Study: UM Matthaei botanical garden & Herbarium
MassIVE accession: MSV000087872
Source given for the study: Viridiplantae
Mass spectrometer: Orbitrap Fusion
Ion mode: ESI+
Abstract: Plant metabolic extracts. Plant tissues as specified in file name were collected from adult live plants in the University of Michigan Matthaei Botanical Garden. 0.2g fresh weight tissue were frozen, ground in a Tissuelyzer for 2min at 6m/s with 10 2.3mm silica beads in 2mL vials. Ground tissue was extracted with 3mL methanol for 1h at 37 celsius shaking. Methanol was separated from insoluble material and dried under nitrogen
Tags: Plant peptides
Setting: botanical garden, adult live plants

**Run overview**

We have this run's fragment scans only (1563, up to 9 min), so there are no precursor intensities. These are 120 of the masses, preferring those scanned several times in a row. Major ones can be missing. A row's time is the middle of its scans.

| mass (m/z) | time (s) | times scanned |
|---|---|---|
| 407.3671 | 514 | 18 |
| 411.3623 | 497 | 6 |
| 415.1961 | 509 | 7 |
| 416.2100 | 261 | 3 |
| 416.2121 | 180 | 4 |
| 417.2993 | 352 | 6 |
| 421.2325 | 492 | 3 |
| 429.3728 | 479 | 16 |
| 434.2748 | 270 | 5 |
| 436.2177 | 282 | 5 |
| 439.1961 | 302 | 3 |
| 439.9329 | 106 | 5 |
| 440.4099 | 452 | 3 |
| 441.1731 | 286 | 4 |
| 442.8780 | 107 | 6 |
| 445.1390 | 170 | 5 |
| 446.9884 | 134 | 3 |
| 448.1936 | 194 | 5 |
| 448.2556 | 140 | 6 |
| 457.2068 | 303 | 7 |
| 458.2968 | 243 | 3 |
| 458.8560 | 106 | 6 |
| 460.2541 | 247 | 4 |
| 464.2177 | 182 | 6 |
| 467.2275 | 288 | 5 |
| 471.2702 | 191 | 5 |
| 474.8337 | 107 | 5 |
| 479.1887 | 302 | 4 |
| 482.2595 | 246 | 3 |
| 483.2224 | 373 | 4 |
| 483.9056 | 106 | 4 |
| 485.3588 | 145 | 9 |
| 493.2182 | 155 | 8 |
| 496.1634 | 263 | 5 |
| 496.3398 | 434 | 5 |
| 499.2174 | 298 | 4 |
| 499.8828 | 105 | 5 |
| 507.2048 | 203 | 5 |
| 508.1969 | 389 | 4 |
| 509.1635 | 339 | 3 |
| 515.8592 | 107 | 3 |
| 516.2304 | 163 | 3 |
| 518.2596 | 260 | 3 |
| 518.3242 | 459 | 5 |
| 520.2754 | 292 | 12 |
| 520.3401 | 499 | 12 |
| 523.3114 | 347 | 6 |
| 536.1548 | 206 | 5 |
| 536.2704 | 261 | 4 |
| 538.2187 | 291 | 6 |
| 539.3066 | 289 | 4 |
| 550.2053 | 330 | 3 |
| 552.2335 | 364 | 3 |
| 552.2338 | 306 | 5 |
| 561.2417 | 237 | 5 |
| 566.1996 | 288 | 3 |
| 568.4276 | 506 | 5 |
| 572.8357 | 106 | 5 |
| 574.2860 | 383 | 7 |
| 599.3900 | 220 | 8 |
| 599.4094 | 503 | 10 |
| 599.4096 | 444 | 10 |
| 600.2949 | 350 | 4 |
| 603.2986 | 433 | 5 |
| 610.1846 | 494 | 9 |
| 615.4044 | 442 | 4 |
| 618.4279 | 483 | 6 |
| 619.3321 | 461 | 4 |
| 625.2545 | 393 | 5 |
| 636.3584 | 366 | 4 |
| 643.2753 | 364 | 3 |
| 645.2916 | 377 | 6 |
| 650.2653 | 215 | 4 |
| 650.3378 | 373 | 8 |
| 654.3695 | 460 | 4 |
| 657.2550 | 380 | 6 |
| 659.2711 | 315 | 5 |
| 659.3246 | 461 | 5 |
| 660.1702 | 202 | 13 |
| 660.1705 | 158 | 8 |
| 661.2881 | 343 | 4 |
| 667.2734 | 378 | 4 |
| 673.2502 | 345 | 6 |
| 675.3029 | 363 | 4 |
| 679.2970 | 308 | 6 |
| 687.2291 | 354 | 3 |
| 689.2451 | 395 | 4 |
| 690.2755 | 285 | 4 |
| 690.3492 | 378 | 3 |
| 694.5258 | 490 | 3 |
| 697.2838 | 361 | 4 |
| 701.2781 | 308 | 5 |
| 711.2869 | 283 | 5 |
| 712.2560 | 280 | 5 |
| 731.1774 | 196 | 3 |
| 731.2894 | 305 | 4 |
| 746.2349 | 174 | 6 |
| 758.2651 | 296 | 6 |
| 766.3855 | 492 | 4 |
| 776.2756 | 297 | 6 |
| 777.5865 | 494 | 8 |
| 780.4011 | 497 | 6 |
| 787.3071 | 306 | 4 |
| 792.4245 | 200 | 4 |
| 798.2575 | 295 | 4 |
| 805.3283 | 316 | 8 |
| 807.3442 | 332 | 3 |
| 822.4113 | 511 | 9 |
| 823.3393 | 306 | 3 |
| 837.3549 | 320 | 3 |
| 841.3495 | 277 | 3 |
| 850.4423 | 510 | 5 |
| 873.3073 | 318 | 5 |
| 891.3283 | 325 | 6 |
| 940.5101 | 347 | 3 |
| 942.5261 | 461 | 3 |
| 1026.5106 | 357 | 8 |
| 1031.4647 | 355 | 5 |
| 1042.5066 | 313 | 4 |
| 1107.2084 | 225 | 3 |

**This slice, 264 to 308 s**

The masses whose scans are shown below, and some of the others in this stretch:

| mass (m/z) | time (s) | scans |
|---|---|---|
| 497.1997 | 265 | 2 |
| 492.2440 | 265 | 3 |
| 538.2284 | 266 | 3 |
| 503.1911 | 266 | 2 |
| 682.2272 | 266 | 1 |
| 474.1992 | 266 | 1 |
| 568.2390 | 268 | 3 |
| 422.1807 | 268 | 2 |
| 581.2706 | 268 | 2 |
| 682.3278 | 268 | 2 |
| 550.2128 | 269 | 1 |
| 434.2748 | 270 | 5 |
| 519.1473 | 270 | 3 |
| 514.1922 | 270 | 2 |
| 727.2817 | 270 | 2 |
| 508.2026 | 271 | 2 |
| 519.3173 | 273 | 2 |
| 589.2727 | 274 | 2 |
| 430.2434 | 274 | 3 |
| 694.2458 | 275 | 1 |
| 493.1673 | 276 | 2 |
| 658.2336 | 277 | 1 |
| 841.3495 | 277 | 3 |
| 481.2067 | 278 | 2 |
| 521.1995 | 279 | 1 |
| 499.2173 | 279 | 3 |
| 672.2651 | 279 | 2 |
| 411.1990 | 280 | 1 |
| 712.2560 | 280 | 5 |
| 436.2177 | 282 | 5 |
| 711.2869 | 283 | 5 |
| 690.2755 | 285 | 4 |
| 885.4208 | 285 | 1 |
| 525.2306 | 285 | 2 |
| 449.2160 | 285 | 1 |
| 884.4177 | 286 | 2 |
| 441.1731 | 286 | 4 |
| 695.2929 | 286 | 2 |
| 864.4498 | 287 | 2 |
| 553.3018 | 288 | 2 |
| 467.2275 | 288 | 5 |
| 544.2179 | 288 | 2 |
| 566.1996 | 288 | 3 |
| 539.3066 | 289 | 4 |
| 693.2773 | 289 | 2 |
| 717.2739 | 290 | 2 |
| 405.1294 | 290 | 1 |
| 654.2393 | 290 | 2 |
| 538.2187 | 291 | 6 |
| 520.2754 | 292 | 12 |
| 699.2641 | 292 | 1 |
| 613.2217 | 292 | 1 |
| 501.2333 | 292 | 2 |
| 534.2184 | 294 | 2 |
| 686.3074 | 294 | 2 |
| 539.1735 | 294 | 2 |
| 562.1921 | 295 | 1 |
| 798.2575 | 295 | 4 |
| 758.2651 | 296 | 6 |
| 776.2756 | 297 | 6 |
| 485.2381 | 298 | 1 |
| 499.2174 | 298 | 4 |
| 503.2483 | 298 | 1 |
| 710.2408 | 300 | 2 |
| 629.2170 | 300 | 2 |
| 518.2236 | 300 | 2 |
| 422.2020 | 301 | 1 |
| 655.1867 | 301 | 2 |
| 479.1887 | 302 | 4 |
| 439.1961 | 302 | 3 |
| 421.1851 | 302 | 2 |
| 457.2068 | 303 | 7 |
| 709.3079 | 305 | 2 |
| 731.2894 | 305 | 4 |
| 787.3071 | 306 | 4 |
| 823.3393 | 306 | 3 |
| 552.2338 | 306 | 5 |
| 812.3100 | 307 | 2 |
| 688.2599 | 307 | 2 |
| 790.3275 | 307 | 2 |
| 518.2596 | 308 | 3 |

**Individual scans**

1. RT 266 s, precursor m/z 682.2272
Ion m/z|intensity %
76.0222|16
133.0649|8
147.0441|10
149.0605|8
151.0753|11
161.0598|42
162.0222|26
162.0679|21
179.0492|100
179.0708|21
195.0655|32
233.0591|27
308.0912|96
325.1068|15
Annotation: Ion formula C30H40N3O13S+; adduct and structure open. (p = 0.93). Class: Carboxylic acids and derivatives.
Fragment ions: 195.0655 C10H11O4+; 179.0708 C10H11O3+; 162.0679 C10H10O2+•; 162.0222 C5H8NO3S+; 161.0598 C10H9O2+; 151.0753 C9H11O2+; 149.0605 C9H9O2+; 147.0441 C9H7O2+; 133.0649 C9H9O+; 76.0222 C2H6NS+

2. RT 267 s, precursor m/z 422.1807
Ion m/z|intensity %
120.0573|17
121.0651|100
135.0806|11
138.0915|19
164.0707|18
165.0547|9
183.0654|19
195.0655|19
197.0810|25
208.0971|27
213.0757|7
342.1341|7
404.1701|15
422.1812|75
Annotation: Ion formula C21H28NO8+; adduct and structure open. (p = 0.97). Class: Phenols.
Fragment ions: 422.1812 C21H28NO8+ (precursor); 404.1701 C21H26NO7+ loss of H2O; 342.1341 C19H20NO5+; 213.0757 C10H13O5+; 208.0971 C11H14NO3+; 197.0810 C10H13O4+; 195.0655 C10H11O4+; 183.0654 C9H11O4+; 165.0547 C9H9O3+; 164.0707 C9H10NO2+; 138.0915 C8H12NO+; 135.0806 C9H11O+; 121.0651 C8H9O+; 120.0573 C8H8O+•

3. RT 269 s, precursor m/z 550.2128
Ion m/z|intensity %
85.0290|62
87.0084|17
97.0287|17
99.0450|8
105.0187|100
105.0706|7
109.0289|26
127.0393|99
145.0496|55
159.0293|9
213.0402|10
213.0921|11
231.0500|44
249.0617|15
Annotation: Likely formula C23H32O14 ([M+NH4]+, ion C23H36NO14+). (p = 0.97). Class: Organooxygen compounds.
Fragment ions: 249.0617 C9H13O8+; 231.0500 C9H11O7+; 213.0921 C14H13O2+; 213.0402 C9H9O6+; 159.0293 C6H7O5+; 145.0496 C6H9O4+; 127.0393 C6H7O3+; 109.0289 C6H5O2+; 105.0706 C8H9+; 105.0187 C3H5O4+; 99.0450 C5H7O2+; 97.0287 C5H5O2+; 87.0084 C3H3O3+; 85.0290 C4H5O2+

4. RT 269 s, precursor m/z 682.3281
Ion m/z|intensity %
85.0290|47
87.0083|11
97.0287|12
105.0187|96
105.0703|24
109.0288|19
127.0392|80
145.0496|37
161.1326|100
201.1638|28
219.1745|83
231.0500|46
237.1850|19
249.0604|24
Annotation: Likely formula C30H48O16 ([M+NH4]+, ion C30H52NO16+). (p = 0.99).
Fragment ions: 249.0604 C9H13O8+; 237.1850 C15H25O2+; 231.0500 C9H11O7+; 219.1745 C15H23O+; 201.1638 C15H21+; 161.1326 C12H17+; 145.0496 C6H9O4+; 127.0392 C6H7O3+; 109.0288 C6H5O2+; 105.0703 C8H9+; 105.0187 C3H5O4+; 97.0287 C5H5O2+; 87.0083 C3H3O3+; 85.0290 C4H5O2+

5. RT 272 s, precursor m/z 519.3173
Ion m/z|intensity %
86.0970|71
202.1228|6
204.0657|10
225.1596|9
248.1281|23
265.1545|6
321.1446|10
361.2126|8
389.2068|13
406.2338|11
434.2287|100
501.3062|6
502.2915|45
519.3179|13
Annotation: Ion formula C27H43N4O6+; adduct and structure open. (p = 1.00). Class: Carboxylic acids and derivatives.
Fragment ions: 519.3179 C27H43N4O6+ (precursor); 502.2915 C27H40N3O6+ loss of NH3; 501.3062 C27H41N4O5+ loss of H2O; 434.2287 C22H32N3O6+ loss of C5H11N; 406.2338 C21H32N3O5+; 389.2068 C21H29N2O5+; 361.2126 C20H29N2O4+; 321.1446 C16H21N2O5+; 265.1545 C14H21N2O3+; 248.1281 C14H18NO3+; 225.1596 C12H21N2O2+; 204.0657 C11H10NO3+; 202.1228 C13H16NO+; 86.0970 C5H12N+

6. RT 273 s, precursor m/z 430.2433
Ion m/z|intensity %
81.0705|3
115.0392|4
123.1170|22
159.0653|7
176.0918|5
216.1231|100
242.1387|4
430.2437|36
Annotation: Ion formula C21H36NO8+; adduct and structure open. (p = 0.99). Class: Carboxylic acids and derivatives.
Fragment ions: 430.2437 C21H36NO8+ (precursor); 216.1231 C10H18NO4+; 176.0918 C7H14NO4+; 159.0653 C7H11O4+; 123.1170 C9H15+; 115.0392 C5H7O3+

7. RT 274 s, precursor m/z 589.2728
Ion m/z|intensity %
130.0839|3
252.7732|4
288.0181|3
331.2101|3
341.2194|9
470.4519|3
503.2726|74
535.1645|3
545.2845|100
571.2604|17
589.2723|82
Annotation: Best formula C26H35F2N10O2P as [M+H]+; not identified further.

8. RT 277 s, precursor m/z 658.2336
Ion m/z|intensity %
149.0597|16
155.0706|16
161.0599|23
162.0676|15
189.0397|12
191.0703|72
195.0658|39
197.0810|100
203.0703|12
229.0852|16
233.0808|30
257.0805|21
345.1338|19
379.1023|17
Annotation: Ion formula C29H40NO16+; adduct and structure open. (p = 0.99).
Fragment ions: 379.1023 C18H19O9+; 345.1338 C19H21O6+; 257.0805 C15H13O4+; 233.0808 C13H13O4+; 229.0852 C14H13O3+; 203.0703 C12H11O3+; 197.0810 C10H13O4+; 195.0658 C10H11O4+; 191.0703 C11H11O3+; 189.0397 C7H9O6+; 162.0676 C10H10O2+•; 161.0599 C10H9O2+; 155.0706 C8H11O3+; 149.0597 C9H9O2+

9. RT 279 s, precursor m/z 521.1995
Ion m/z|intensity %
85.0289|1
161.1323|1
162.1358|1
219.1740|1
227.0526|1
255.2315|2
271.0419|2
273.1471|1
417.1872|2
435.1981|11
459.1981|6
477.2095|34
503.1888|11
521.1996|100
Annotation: Likely formula C24H34O11 ([M+Na]+, ion C24H34NaO11+). (p = 0.94). Class: Prenol lipids.
Fragment ions: 521.1996 C24H34NaO11+ (precursor); 503.1888 C24H32NaO10+ loss of H2O; 477.2095 C23H34NaO9+ loss of CO2; 459.1981 C23H32NaO8+ loss of CH2O3; 435.1981 C21H32NaO8+ loss of C3H2O3; 417.1872 C21H30NaO7+; 273.1471 C15H22NaO3+; 271.0419 C9H12NaO8+; 255.2315 C16H31O2+

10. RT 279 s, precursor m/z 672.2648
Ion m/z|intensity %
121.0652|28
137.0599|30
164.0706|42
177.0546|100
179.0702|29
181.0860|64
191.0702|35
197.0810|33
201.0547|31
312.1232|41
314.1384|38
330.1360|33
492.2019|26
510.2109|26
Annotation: Likely formula C34H41NO13 ([M+H]+, ion C34H42NO13+). (p = 0.95). Class: Lignan glycosides.
Fragment ions: 492.2019 C28H30NO7+; 314.1384 C18H20NO4+; 312.1232 C18H18NO4+; 201.0547 C12H9O3+; 197.0810 C10H13O4+; 191.0702 C11H11O3+; 181.0860 C10H13O3+; 179.0702 C10H11O3+; 177.0546 C10H9O3+; 164.0706 C9H10NO2+; 137.0599 C8H9O2+; 121.0652 C8H9O+

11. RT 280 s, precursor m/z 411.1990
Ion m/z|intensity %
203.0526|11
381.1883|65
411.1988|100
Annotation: Likely formula C19H32O8 ([M+Na]+, ion C19H32NaO8+). (p = 0.97).
Fragment ions: 411.1988 C19H32NaO8+ (precursor); 381.1883 C18H30NaO7+ loss of CH2O; 203.0526 C6H12NaO6+

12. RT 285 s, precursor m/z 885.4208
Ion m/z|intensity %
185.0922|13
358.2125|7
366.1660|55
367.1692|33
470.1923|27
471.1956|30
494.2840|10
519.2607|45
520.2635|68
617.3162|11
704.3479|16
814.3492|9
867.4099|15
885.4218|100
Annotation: Likely formula C46H57N7O11 ([M+H]+, ion C46H58N7O11+). What was isolated is the M+1 isotope of that ion. (p = 0.72)

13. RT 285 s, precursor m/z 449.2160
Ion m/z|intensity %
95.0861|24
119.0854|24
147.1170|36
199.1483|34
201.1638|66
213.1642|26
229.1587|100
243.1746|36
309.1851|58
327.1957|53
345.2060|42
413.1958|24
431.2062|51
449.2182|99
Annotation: Ion formula probably C24H33O8+. (p = 0.78).
Fragment ions: 449.2182 C24H33O8+ (precursor); 431.2062 C24H31O7+ loss of H2O; 413.1958 C24H29O6+ loss of 2 H2O; 345.2060 C21H29O4+; 327.1957 C21H27O3+; 309.1851 C21H25O2+; 243.1746 C17H23O+; 229.1587 C16H21O+; 213.1642 C16H21+; 201.1638 C15H21+; 199.1483 C15H19+; 147.1170 C11H15+; 119.0854 C9H11+; 95.0861 C7H11+

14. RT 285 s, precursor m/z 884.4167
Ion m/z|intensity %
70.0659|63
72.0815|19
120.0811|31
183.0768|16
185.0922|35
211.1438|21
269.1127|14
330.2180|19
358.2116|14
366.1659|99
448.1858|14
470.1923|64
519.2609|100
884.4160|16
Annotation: Likely formula C46H57N7O11 ([M+H]+, ion C46H58N7O11+). (p = 0.78).
Fragment ions: 884.4160 C46H58N7O11+ (precursor); 366.1659 C17H24N3O6+; 330.2180 C19H28N3O2+; 269.1127 C12H17N2O5+; 211.1438 C11H19N2O2+; 185.0922 C8H13N2O3+; 183.0768 C8H11N2O3+; 120.0811 C8H10N+; 72.0815 C4H10N+; 70.0659 C4H8N+

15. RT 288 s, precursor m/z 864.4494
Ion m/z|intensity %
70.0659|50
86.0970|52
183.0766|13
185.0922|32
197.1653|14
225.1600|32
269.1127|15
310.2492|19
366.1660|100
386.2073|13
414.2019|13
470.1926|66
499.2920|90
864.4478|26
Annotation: Small ions: 86.0970 C5H12N+. Commonly read as 86.0970 (leucine or isoleucine immonium), though other structures fit. No formula scored well. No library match.

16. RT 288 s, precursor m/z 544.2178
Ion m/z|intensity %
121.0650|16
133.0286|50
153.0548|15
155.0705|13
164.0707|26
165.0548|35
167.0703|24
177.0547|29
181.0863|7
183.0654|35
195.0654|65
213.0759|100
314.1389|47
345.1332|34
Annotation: Ion formula probably C28H34NO10+. (p = 0.74).
Fragment ions: 345.1332 C19H21O6+; 314.1389 C18H20NO4+; 213.0759 C10H13O5+; 195.0654 C10H11O4+; 183.0654 C9H11O4+; 181.0863 C10H13O3+; 177.0547 C10H9O3+; 167.0703 C9H11O3+; 165.0548 C9H9O3+; 164.0707 C9H10NO2+; 155.0705 C8H11O3+; 153.0548 C8H9O3+; 133.0286 C8H5O2+; 121.0650 C8H9O+

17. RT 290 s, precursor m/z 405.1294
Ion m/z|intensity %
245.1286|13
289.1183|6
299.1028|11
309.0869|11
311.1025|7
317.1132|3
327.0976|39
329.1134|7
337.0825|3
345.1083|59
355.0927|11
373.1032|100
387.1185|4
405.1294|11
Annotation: Likely formula C19H20N2O8 ([M+H]+, ion C19H21N2O8+). (p = 0.86).
Fragment ions: 405.1294 C19H21N2O8+ (precursor); 387.1185 C19H19N2O7+ loss of H2O; 373.1032 C18H17N2O7+ loss of CH4O; 355.0927 C18H15N2O6+; 345.1083 C17H17N2O6+ loss of C2H4O2; 329.1134 C17H17N2O5+ loss of C2H4O3; 327.0976 C17H15N2O5+ loss of C2H6O3; 311.1025 C17H15N2O4+ loss of C2H6O4; 309.0869 C17H13N2O4+; 299.1028 C16H15N2O4+; 289.1183 C15H17N2O4+; 245.1286 C14H17N2O2+

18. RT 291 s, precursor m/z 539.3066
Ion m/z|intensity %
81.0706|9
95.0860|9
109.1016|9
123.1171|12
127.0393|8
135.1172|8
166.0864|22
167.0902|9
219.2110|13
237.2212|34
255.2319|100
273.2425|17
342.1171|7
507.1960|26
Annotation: Likely formula C25H46O12 ([M+H]+, ion C25H47O12+). (p = 0.94).
Fragment ions: 273.2425 C16H33O3+; 255.2319 C16H31O2+; 237.2212 C16H29O+; 219.2110 C16H27+; 135.1172 C10H15+; 127.0393 C6H7O3+; 123.1171 C9H15+; 109.1016 C8H13+; 95.0860 C7H11+; 81.0706 C6H9+

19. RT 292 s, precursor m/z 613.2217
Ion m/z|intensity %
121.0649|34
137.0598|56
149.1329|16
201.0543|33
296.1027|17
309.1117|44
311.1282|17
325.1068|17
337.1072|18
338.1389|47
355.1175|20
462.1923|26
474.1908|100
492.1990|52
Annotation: Likely formula C31H36N2O9S ([M+H]+, ion C31H37N2O9S+). (p = 0.94).
Fragment ions: 474.1908 C28H28NO6+; 462.1923 C27H28NO6+; 338.1389 C20H20NO4+; 149.1329 C11H17+; 137.0598 C8H9O2+; 121.0649 C8H9O+

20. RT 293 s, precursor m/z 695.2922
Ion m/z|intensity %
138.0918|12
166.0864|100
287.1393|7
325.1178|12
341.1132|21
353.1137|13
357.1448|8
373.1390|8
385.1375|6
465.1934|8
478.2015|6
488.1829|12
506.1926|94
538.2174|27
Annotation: Likely formula C35H42N4O11 ([M+H]+, ion C35H43N4O11+). (p = 0.91). Class: Tetrapyrroles and derivatives.
Fragment ions: 538.2174 C28H32N3O8+; 506.1926 C27H28N3O7+; 488.1829 C27H26N3O6+; 373.1390 C19H21N2O6+; 357.1448 C19H21N2O5+; 353.1137 C19H17N2O5+; 341.1132 C18H17N2O5+; 325.1178 C18H17N2O4+; 287.1393 C16H19N2O3+; 166.0864 C9H12NO2+; 138.0918 C8H12NO+

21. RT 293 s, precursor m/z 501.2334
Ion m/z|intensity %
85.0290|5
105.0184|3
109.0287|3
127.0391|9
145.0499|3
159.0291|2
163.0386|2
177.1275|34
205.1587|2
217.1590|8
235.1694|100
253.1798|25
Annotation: Ion formula C24H37O11+; adduct and structure open. (p = 0.97).
Fragment ions: 253.1798 C15H25O3+; 235.1694 C15H23O2+; 217.1590 C15H21O+; 177.1275 C12H17O+; 127.0391 C6H7O3+; 85.0290 C4H5O2+

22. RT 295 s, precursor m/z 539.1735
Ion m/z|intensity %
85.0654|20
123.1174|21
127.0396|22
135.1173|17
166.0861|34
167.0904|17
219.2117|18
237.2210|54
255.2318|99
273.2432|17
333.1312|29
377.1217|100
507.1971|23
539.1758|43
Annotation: Likely formula C23H32O13 ([M+Na]+, ion C23H32NaO13+). (p = 0.98).
Fragment ions: 539.1758 C23H32NaO13+ (precursor); 377.1217 C17H22NaO8+; 333.1312 C16H22NaO6+; 237.2210 C16H29O+; 219.2117 C16H27+; 135.1173 C10H15+; 127.0396 C6H7O3+; 123.1174 C9H15+; 85.0654 C5H9O+

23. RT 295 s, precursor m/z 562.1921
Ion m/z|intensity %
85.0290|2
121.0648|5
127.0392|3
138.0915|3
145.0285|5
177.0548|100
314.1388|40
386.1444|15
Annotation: Ion formula C27H32NO12+; adduct and structure open. (p = 1.00). Class: Organooxygen compounds.
Fragment ions: 386.1444 C17H24NO9+; 314.1388 C18H20NO4+; 177.0548 C10H9O3+; 145.0285 C9H5O2+; 121.0648 C8H9O+

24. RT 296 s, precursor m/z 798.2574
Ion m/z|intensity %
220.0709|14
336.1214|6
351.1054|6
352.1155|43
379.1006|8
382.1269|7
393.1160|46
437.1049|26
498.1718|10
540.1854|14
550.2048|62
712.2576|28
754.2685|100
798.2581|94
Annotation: Likely formula C37H45NO17 ([M+Na]+, ion C37H45NNaO17+). (p = 0.96). Class: Lignan glycosides.
Fragment ions: 798.2581 C37H45NNaO17+ (precursor); 754.2685 C36H45NNaO15+ loss of CO2; 712.2576 C34H43NNaO14+ loss of C3H2O3; 550.2048 C28H33NNaO9+; 437.1049 C18H22NaO11+; 393.1160 C17H22NaO9+; 382.1269 C19H21NNaO6+; 379.1006 C16H20NaO9+; 352.1155 C18H19NNaO5+; 351.1054 C15H20NaO8+; 336.1214 C18H19NNaO4+; 220.0709 C10H13NaO4+•

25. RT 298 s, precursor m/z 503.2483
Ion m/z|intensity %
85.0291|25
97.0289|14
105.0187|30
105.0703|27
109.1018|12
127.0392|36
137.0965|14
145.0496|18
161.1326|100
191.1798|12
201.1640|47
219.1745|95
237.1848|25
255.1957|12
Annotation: Ion formula C24H39O11+; adduct and structure open. (p = 0.99).
Fragment ions: 255.1957 C15H27O3+; 237.1848 C15H25O2+; 219.1745 C15H23O+; 201.1640 C15H21+; 191.1798 C14H23+; 161.1326 C12H17+; 145.0496 C6H9O4+; 137.0965 C9H13O+; 127.0392 C6H7O3+; 109.1018 C8H13+; 105.0703 C8H9+; 105.0187 C3H5O4+; 97.0289 C5H5O2+; 85.0291 C4H5O2+

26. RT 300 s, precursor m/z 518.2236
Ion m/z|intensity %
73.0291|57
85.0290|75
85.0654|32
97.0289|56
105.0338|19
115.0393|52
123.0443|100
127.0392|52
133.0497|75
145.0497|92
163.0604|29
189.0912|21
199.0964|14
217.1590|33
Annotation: Likely formula C23H32O12 ([M+NH4]+, ion C23H36NO12+). (p = 0.98).
Fragment ions: 217.1590 C15H21O+; 199.0964 C10H15O4+; 189.0912 C12H13O2+; 163.0604 C6H11O5+; 145.0497 C6H9O4+; 133.0497 C5H9O4+; 127.0392 C6H7O3+; 123.0443 C7H7O2+; 115.0393 C5H7O3+; 105.0338 C7H5O+; 97.0289 C5H5O2+; 85.0654 C5H9O+; 85.0290 C4H5O2+; 73.0291 C3H5O2+

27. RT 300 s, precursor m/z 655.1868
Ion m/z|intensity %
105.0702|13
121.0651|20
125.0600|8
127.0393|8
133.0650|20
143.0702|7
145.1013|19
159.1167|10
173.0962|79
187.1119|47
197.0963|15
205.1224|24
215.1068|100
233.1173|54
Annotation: Ion formula probably C29H35O17+. (p = 0.59).
Fragment ions: 233.1173 C14H17O3+; 215.1068 C14H15O2+; 205.1224 C13H17O2+; 197.0963 C14H13O+; 187.1119 C13H15O+; 173.0962 C12H13O+; 159.1167 C12H15+; 145.1013 C11H13+; 143.0702 C7H11O3+; 133.0650 C9H9O+; 127.0393 C6H7O3+; 125.0600 C7H9O2+; 121.0651 C8H9O+; 105.0702 C8H9+

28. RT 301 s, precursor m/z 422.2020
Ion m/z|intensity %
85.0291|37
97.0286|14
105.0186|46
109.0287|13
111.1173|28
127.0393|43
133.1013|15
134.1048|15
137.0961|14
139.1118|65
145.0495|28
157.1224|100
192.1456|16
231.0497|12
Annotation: Likely formula C18H28O10 ([M+NH4]+, ion C18H32NO10+). (p = 0.95).
Fragment ions: 231.0497 C9H11O7+; 157.1224 C9H17O2+; 145.0495 C6H9O4+; 139.1118 C9H15O+; 137.0961 C9H13O+; 133.1013 C10H13+; 127.0393 C6H7O3+; 111.1173 C8H15+; 109.0287 C6H5O2+; 105.0186 C3H5O4+; 97.0286 C5H5O2+; 85.0291 C4H5O2+

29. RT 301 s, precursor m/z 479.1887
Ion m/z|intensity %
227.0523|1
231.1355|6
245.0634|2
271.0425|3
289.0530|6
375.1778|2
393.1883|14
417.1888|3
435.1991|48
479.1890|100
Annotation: Likely formula C22H32O10 ([M+Na]+, ion C22H32NaO10+). (p = 0.97).
Fragment ions: 479.1890 C22H32NaO10+ (precursor); 435.1991 C21H32NaO8+ loss of CO2; 417.1888 C21H30NaO7+ loss of CH2O3; 393.1883 C19H30NaO7+ loss of C3H2O3; 289.0530 C9H14NaO9+; 271.0425 C9H12NaO8+; 245.0634 C8H14NaO7+; 231.1355 C13H20NaO2+
Chance of each structure for C22H32O10 [M+Na]+: CC1=CC(=O)CC(C)(C)C1C=CC(C)OC1OC(COC(=O)CC(=O)O)C(O)C(O)C1O (in silico), p=0.16; something else, p=0.84

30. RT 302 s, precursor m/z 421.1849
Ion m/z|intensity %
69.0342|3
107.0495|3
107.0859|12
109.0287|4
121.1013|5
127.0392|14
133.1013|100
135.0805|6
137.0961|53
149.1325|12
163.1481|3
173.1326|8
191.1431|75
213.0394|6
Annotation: Ion formula C22H29O8+; adduct and structure open. (p = 0.93).
Fragment ions: 213.0394 C9H9O6+; 191.1431 C13H19O+; 173.1326 C13H17+; 149.1325 C11H17+; 137.0961 C9H13O+; 135.0805 C9H11O+; 133.1013 C10H13+; 127.0392 C6H7O3+; 121.1013 C9H13+; 109.0287 C6H5O2+; 107.0859 C8H11+

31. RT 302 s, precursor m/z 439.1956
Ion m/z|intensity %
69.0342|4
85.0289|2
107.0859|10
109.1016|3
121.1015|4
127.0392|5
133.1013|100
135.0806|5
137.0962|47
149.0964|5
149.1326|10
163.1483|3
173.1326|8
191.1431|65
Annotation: Ion formula C22H31O9+; adduct and structure open. (p = 0.94).
Fragment ions: 191.1431 C13H19O+; 173.1326 C13H17+; 149.1326 C11H17+; 149.0964 C10H13O+; 137.0962 C9H13O+; 135.0806 C9H11O+; 133.1013 C10H13+; 127.0392 C6H7O3+; 121.1015 C9H13+; 107.0859 C8H11+

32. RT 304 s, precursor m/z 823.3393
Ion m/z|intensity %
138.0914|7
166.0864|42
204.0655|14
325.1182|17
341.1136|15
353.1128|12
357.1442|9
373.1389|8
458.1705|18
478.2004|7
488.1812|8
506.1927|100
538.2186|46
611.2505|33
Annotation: Likely formula C41H50N4O14 ([M+H]+, ion C41H51N4O14+). (p = 0.94). Class: Tetrapyrroles and derivatives.
Fragment ions: 538.2186 C28H32N3O8+; 506.1927 C27H28N3O7+; 488.1812 C27H26N3O6+; 458.1705 C26H24N3O5+; 373.1389 C19H21N2O6+; 357.1442 C19H21N2O5+; 353.1128 C19H17N2O5+; 341.1136 C18H17N2O5+; 325.1182 C18H17N2O4+; 204.0655 C11H10NO3+; 166.0864 C9H12NO2+; 138.0914 C8H12NO+

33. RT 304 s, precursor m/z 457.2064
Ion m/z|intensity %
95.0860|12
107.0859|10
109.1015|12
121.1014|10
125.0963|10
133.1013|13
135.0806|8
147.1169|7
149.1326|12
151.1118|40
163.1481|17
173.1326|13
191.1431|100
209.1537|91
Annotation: Comes out with scan 29, and the two masses fit one molecule, C22H32O10, as [M+Na]+ there and [M+H]+ here. The ion is then C22H33O10+.
Fragment ions: 209.1537 C13H21O2+; 191.1431 C13H19O+; 173.1326 C13H17+; 163.1481 C12H19+; 151.1118 C10H15O+; 149.1326 C11H17+; 147.1169 C11H15+; 135.0806 C9H11O+; 133.1013 C10H13+; 125.0963 C8H13O+; 121.1014 C9H13+; 109.1015 C8H13+; 107.0859 C8H11+; 95.0860 C7H11+

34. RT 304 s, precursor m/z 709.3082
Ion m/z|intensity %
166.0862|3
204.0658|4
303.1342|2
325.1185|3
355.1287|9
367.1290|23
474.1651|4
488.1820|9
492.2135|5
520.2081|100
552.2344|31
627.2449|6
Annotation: Candidate ion formulas, none certain: C36H45N4O11+, score 0.11. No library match.

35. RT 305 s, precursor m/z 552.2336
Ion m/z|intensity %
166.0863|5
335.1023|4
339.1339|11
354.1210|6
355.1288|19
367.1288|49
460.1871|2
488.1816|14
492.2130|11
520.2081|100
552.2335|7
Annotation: Likely formula C29H33N3O8 ([M+H]+, ion C29H34N3O8+). (p = 0.91). Class: Tetrapyrroles and derivatives.
Fragment ions: 552.2335 C29H34N3O8+ (precursor); 520.2081 C28H30N3O7+ loss of CH4O; 492.2130 C27H30N3O6+ loss of C2H4O2; 488.1816 C27H26N3O6+; 367.1288 C20H19N2O5+; 355.1288 C19H19N2O5+; 339.1339 C19H19N2O4+; 166.0863 C9H12NO2+

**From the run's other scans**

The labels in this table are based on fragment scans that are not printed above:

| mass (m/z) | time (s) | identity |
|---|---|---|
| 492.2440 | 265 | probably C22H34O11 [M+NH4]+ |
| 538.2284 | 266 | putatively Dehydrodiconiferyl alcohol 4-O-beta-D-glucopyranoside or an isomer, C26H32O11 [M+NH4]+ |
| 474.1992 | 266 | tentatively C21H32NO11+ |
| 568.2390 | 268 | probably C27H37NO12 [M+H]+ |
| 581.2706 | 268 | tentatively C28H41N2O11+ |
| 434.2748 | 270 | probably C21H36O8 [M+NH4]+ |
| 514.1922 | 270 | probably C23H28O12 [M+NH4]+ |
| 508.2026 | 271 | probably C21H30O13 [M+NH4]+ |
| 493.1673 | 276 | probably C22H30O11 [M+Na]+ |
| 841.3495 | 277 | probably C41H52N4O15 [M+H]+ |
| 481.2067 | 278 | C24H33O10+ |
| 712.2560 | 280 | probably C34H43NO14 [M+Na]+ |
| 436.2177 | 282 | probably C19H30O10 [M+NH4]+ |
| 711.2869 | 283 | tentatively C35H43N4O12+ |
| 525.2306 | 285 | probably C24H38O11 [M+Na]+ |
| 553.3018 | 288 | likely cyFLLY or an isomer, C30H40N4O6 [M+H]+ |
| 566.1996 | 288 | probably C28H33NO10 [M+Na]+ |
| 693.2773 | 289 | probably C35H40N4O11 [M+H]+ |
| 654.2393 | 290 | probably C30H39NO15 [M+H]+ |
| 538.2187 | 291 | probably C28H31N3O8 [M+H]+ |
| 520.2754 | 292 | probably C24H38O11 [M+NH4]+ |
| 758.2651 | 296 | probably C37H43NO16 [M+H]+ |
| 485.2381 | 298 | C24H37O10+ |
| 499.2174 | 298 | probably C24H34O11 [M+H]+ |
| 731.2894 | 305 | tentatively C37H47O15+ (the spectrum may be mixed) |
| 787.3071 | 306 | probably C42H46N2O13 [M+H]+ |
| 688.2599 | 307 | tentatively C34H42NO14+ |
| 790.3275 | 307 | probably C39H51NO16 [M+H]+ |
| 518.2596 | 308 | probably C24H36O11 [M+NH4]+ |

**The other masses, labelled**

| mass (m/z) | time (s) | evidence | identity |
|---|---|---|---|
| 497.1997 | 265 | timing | probably [M+Na]+ of the molecule that gives 492.2440 (C22H34O11) |
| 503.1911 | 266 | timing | probably [M+H-H2O]+ of the molecule that gives 538.2284 (C26H32O11) |
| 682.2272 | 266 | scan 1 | C30H40N3O13S+ |
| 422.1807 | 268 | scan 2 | C21H28NO8+ |
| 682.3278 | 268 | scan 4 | probably C30H48O16 [M+NH4]+ |
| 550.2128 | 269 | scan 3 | probably C23H32O14 [M+NH4]+ |
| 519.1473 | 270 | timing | probably [M+Na]+ of the molecule that gives 514.1922 (C23H28O12) |
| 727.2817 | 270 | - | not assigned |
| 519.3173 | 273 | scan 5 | C27H43N4O6+ |
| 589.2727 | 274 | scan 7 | probably C26H35F2N10O2P [M+H]+ |
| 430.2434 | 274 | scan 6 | C21H36NO8+ |
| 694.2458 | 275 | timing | probably [M+Na]+ of the molecule that gives 672.2651 (C34H41NO13) |
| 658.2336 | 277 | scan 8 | C29H40NO16+ |
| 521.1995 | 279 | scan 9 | probably C24H34O11 [M+Na]+ |
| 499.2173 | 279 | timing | probably [M+H]+ of the molecule that gives 521.1995 (C24H34O11) |
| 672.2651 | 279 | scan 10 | probably C34H41NO13 [M+H]+ |
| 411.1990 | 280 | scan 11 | probably C19H32O8 [M+Na]+ |
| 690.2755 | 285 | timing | probably [M+H]+ of the molecule that gives 712.2560 (C34H43NO14) |
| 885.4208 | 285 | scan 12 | perhaps an isotope peak of C46H58N7O11+ |
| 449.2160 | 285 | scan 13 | tentatively C24H33O8+ |
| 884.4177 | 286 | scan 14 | probably C46H57N7O11 [M+H]+ |
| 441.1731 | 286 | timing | probably [M+Na]+ of the molecule that gives 436.2177 (C19H30O10) |
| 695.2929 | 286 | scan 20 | probably C35H42N4O11 [M+H]+ |
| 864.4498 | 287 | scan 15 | not assigned |
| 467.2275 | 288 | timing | probably [M+H-2H2O]+ of the molecule that gives 520.2754 (C24H38O11) |
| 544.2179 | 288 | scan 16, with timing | probably [M+H]+ of the molecule that gives 566.1996 (C28H33NO10) |
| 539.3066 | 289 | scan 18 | probably C25H46O12 [M+H]+ |
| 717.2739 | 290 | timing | probably [M+Na]+ of the molecule that gives 695.2929 (C35H42N4O11) |
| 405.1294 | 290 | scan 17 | probably C19H20N2O8 [M+H]+ |
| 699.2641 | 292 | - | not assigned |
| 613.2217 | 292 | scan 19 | probably C31H36N2O9S [M+H]+ |
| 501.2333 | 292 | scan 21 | C24H37O11+ |
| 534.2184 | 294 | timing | probably [M+NH4]+ of the molecule that gives 539.1735 (C23H32O13) |
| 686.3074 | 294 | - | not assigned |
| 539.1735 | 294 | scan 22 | probably C23H32O13 [M+Na]+ |
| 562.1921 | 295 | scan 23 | C27H32NO12+ |
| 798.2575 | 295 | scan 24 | probably C37H45NO17 [M+Na]+ |
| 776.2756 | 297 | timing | probably [M+H]+ of the molecule that gives 798.2575 (C37H45NO17) |
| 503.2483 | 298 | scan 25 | C24H39O11+ |
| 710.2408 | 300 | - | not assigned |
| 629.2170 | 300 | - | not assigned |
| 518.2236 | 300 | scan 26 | probably C23H32O12 [M+NH4]+ |
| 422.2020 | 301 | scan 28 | probably C18H28O10 [M+NH4]+ |
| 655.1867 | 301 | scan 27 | tentatively C29H35O17+ |
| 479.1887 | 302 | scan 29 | probably C22H32O10 [M+Na]+ |
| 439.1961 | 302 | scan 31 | C22H31O9+ |
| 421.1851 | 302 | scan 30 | C22H29O8+ |
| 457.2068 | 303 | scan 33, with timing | probably [M+H]+ of the molecule that gives 479.1887 (C22H32O10) |
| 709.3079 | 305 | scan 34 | not assigned |
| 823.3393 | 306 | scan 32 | probably C41H50N4O14 [M+H]+ |
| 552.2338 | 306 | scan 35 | probably C29H33N3O8 [M+H]+ |
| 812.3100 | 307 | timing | probably [M+Na]+ of the molecule that gives 790.3275 (C39H51NO16) |

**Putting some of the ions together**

- At 265 s, 2 masses probably come from one molecule, C22H34O11: 492.2440 [M+NH4]+ and 497.1997 [M+Na]+.
- At 266 s, 2 masses probably come from one molecule, putatively Dehydrodiconiferyl alcohol 4-O-beta-D-glucopyranoside or an isomer (C26H32O11): 538.2284 [M+NH4]+ and 503.1911 [M+H-H2O]+.
- At 270 s, 2 masses probably come from one molecule, C23H28O12: 514.1922 [M+NH4]+ and 519.1473 [M+Na]+.
- At 279 s, 2 masses probably come from one molecule, C24H34O11: 521.1995 [M+Na]+ and 499.2173 [M+H]+.
- At 279 s, 2 masses probably come from one molecule, C34H41NO13: 672.2651 [M+H]+ and 694.2458 [M+Na]+.
- At 280 s, 2 masses probably come from one molecule, C34H43NO14: 712.2560 [M+Na]+ and 690.2755 [M+H]+.
- At 282 s, 2 masses probably come from one molecule, C19H30O10: 436.2177 [M+NH4]+ and 441.1731 [M+Na]+.
- At 286 s, 2 masses probably come from one molecule, C35H42N4O11: 695.2929 [M+H]+ and 717.2739 [M+Na]+.
- At 288 s, 2 masses probably come from one molecule, C28H33NO10: 566.1996 [M+Na]+ and 544.2179 [M+H]+.
- At 292 s, 2 masses probably come from one molecule, C24H38O11: 520.2754 [M+NH4]+ and 467.2275 [M+H-2H2O]+.
- At 294 s, 2 masses probably come from one molecule, C23H32O13: 539.1735 [M+Na]+ and 534.2184 [M+NH4]+.
- At 295 s, 2 masses probably come from one molecule, C37H45NO17: 798.2575 [M+Na]+ and 776.2756 [M+H]+.
- At 302 s, 2 masses probably come from one molecule, C22H32O10: 479.1887 [M+Na]+ and 457.2068 [M+H]+.
- At 307 s, 2 masses probably come from one molecule, C39H51NO16: 790.3275 [M+H]+ and 812.3100 [M+Na]+.